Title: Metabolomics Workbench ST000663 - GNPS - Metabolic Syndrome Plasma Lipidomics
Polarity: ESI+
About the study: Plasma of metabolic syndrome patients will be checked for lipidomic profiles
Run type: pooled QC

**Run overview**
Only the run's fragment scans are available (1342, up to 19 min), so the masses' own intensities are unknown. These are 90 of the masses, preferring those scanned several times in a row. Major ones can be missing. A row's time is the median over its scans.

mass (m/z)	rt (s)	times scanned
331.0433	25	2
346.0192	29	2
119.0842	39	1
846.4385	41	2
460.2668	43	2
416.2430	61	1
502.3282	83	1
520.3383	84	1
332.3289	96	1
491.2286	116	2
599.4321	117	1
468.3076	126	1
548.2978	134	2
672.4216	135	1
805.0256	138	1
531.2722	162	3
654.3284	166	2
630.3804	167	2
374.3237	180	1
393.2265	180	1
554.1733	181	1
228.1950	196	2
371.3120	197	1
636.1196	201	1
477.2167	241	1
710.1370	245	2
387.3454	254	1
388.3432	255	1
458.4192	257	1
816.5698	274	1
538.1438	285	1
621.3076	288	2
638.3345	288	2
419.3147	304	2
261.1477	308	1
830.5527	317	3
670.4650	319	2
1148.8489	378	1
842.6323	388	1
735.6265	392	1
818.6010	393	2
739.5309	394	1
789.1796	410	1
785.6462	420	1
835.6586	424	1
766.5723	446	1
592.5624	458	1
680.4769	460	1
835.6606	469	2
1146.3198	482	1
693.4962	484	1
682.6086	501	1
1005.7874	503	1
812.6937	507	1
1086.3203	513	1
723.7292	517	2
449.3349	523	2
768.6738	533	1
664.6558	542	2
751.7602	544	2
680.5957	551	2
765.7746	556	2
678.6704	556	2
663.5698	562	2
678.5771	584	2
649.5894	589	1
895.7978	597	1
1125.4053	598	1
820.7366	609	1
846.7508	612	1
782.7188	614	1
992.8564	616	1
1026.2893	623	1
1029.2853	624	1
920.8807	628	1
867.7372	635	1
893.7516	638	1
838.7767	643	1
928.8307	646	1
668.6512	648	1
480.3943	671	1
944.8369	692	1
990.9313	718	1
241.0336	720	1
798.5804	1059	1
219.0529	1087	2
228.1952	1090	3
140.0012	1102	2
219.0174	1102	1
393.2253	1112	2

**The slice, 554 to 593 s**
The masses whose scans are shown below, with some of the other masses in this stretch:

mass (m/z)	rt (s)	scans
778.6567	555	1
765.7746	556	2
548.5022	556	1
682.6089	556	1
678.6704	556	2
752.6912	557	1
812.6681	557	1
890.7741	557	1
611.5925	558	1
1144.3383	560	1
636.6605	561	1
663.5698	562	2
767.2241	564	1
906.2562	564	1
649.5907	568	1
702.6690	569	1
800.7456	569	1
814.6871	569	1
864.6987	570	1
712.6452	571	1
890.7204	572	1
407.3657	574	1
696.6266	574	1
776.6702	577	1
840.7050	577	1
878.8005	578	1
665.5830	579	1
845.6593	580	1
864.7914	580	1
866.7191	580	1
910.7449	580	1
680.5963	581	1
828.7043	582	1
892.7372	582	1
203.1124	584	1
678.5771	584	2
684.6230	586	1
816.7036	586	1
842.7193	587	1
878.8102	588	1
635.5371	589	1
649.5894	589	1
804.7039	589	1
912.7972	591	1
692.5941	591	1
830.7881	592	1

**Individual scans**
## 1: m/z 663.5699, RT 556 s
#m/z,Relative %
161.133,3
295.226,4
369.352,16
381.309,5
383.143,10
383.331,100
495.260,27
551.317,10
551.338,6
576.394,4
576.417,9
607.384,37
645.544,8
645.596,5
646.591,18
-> Tentative composition C45H75O3+. A better scan would help confirm this.
Annotated peaks:
  383.331 C27H43O+
  369.352 C27H45+

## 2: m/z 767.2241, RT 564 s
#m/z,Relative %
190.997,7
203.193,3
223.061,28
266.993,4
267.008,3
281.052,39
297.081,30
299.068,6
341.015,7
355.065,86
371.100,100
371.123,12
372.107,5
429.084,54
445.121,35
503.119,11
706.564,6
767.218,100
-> Reads as siloxane background ion.

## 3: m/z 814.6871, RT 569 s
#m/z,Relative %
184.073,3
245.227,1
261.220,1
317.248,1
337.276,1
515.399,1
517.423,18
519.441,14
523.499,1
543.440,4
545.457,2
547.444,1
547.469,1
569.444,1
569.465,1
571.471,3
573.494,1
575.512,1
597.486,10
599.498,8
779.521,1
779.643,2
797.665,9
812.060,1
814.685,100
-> [M+NH4]+ of TG 48:5, C51H88O6 (rule-based lipid annotation).
Annotated peaks:
  814.685 C51H92NO6+ (precursor)
  797.665 C51H89O6+ (loss of NH3)
  597.486 C39H65O4+
  571.471 C37H63O4+
  545.457 C35H61O4+
  543.440 C35H59O4+
  519.441 C33H59O4+
  517.423 C33H57O4+
  337.276 C21H37O3+
  261.220 C18H29O+
  245.227 C18H29+

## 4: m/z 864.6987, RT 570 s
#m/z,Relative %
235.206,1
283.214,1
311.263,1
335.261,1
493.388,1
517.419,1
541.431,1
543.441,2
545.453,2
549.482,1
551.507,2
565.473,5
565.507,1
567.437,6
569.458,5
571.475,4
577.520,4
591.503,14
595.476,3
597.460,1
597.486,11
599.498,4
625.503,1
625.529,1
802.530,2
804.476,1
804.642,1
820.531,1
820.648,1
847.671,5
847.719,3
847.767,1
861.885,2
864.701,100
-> Level 4: C55H94NO6+.
Annotated peaks:
  864.701 C55H94NO6+ (precursor)
  820.648 C52H86NO6+ (loss of C3H8)
  597.486 C39H65O4+
  595.476 C39H63O4+
  577.520 C37H69O4+
  569.458 C37H61O4+
  565.473 C34H63NO5+•
  543.441 C35H59O4+
  493.388 C30H53O5+

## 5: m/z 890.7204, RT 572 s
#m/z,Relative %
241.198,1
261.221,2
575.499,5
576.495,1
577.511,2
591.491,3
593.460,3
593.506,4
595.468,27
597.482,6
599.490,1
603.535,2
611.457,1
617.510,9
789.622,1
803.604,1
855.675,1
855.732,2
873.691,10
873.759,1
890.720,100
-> The ion is C57H96NO6+. A better scan would help confirm this.

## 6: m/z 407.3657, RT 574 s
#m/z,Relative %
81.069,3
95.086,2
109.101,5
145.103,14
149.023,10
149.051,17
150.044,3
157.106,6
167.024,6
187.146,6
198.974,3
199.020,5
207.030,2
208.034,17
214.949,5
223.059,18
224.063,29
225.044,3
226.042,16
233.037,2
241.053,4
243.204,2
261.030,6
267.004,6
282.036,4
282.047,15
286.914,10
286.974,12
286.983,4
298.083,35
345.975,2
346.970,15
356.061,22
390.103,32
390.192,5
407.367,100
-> By mass alone: 109.101 C8H13+, 95.086 C7H11+.

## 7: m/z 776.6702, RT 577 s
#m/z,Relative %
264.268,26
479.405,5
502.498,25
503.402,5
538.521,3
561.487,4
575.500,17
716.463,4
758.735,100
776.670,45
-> The ion is C48H90NO6+. A better scan would help confirm this.

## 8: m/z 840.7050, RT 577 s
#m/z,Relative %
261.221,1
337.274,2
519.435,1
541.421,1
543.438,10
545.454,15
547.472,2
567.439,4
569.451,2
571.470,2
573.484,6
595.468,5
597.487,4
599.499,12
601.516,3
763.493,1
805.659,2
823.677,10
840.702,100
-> [M+NH4]+ of TG 50:6, C53H90O6 (rule-based lipid annotation).
Annotated peaks:
  840.702 C53H94NO6+ (precursor)
  823.677 C53H91O6+ (loss of NH3)
  601.516 C39H69O4+
  597.487 C39H65O4+
  571.470 C37H63O4+
  567.439 C37H59O4+
  547.472 C35H63O4+
  545.454 C35H61O4+
  543.438 C35H59O4+
  337.274 C21H37O3+
  261.221 C18H29O+

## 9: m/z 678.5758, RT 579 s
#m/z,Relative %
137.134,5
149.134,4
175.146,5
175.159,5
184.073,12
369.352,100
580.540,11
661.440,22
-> A weak lead: CE 18:4;O, C45H72O3, [M+NH4]+. A better scan would help confirm this.
Annotated peaks:
  369.352 C27H45+

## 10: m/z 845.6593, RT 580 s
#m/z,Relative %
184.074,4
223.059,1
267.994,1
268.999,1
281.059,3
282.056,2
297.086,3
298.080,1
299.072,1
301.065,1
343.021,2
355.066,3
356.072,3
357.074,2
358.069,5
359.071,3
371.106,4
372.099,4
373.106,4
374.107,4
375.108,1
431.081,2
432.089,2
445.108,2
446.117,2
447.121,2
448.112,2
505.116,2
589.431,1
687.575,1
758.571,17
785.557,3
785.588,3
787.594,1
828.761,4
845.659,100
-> Appears at about the same time as scan 8, and together they fit one molecule, C53H90O6, as [M+NH4]+ there and [M+Na]+ here. The ion is then C53H90NaO6+.

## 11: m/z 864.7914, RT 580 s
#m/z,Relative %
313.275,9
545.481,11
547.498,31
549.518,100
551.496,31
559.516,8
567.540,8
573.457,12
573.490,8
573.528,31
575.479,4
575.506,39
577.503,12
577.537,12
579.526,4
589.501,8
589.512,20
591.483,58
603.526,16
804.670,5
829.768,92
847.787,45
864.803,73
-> Tentative composition C54H106NO6+. A better scan would help confirm this.

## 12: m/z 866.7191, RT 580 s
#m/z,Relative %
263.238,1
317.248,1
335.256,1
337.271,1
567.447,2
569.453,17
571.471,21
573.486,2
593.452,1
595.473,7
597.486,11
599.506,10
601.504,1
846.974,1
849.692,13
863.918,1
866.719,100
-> triacylglycerol; TG 52:7; C55H92O6; [M+NH4]+. Only the total of carbons and double bonds is known.
Annotated peaks:
  866.719 C55H96NO6+ (precursor)
  849.692 C55H93O6+ (loss of NH3)
  599.506 C39H67O4+
  597.486 C39H65O4+
  595.473 C39H63O4+
  573.486 C37H65O4+
  571.471 C37H63O4+
  335.256 C21H35O3+
  263.238 C18H31O+

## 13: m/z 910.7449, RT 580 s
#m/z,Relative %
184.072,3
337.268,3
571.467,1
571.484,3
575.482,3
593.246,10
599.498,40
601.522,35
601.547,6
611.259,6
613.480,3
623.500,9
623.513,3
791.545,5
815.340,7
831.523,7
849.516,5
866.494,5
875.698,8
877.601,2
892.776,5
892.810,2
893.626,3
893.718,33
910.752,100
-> Tentative composition C57H100NO7+.

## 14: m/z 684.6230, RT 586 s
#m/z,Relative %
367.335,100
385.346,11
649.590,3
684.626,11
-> Tentative composition C45H82NO3+.
Annotated peaks:
  684.626 C45H82NO3+ (precursor)
  385.346 C27H45O+
  367.335 C27H43+
Possible structures for C45H78O3 [M+NH4]+ (probability):
  CCCCCCCCC=CCCCCCCCC(=O)OC1CC(O)CC2=CCC3C4CCC(C(C)CCCC(C)C)C4(C)CCC3C21C, p=0.17
  CCCCCCCCC=CCCCCCCCC(=O)OC1CCC2(C)C(=CC(O)C3C2CCC2(C)C(C(C)CCCC(C)C)CCC32)C1, p=0.12
  CCCCCCCCC=CCCCCCCCC(=O)OC1C=C2CC(O)CCC2(C)C2CCC3(C)C(C(C)CCCC(C)C)CCC3C12, p=0.10
  not listed, p=0.61

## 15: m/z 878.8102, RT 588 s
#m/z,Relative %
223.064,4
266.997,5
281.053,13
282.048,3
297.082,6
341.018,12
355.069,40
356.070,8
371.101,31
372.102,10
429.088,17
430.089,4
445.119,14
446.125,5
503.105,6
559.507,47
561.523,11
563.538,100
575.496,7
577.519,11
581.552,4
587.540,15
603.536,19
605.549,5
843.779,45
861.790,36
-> Losses from the precursor: NH3 to 861.790, H2O + NH3 to 843.779.

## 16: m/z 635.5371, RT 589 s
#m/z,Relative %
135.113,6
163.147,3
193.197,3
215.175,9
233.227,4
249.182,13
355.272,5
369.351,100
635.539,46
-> Tentative composition C43H71O3+. A better scan would help confirm this.
Annotated peaks:
  635.539 C43H71O3+ (precursor)
  369.351 C27H45+
  233.227 C17H29+
Possible structures for C43H70O3 [M+H]+ (probability):
  CCCCCCc1ccc(CCCCCC(=O)OC2CCC3(C)C(=CCC4C3CCC3(C)C(C(C)CCCC(C)C)CCC43)C2)o1, p=0.07
  CCCCCc1ccc(CCCCCCC(=O)OC2CCC3(C)C(=CCC4C3CCC3(C)C(C(C)CCCC(C)C)CCC43)C2)o1, p=0.03
  not listed, p=0.90

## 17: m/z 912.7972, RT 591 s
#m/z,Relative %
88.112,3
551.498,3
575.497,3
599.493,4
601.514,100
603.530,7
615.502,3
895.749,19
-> Tentative composition C58H106NO6+. This spectrum alone may not be enough to confirm it.

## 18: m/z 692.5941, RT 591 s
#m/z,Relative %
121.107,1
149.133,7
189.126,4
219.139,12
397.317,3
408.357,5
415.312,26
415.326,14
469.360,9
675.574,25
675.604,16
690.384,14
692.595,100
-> Tentative composition C46H78NO3+. A better scan would help confirm this.

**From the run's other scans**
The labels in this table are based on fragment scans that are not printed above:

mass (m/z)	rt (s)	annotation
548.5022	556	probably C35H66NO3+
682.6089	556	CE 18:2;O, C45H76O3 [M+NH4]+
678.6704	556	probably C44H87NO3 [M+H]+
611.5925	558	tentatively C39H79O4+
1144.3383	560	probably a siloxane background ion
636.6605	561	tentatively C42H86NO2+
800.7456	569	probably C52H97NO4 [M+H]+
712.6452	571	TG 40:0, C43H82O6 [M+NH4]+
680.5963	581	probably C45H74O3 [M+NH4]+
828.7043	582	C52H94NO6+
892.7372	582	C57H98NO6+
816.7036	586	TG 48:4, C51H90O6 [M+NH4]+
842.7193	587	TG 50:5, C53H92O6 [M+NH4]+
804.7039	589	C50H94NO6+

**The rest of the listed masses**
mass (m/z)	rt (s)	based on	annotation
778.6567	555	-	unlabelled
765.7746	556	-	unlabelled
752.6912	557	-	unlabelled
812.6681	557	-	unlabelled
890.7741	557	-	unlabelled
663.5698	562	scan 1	tentatively C45H75O3+
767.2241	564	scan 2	probably a siloxane background ion
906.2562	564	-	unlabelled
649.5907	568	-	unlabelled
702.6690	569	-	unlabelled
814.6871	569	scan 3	TG 48:5, C51H88O6 [M+NH4]+
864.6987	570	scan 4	C55H94NO6+
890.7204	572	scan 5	probably C57H96NO6+
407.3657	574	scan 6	unlabelled
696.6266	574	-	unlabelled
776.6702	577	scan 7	probably C48H90NO6+
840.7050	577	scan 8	TG 50:6, C53H90O6 [M+NH4]+
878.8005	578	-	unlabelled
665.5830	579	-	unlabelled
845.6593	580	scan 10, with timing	probably [M+Na]+ of the molecule that gives 840.7050 (TG 50:6)
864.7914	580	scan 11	tentatively C54H106NO6+
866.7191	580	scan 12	TG 52:7, C55H92O6 [M+NH4]+
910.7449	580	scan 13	tentatively C57H100NO7+
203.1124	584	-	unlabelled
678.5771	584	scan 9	tentatively CE 18:4;O, C45H72O3 [M+NH4]+
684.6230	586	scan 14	tentatively C45H82NO3+
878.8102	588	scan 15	unlabelled
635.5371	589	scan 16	tentatively C43H71O3+
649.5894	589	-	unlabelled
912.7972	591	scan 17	tentatively C58H106NO6+
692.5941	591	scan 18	tentatively C46H78NO3+
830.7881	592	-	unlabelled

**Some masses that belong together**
- At 577 s, 2 masses probably come from one molecule, TG 50:6 (C53H90O6): 840.7050 [M+NH4]+ and 845.6593 [M+Na]+.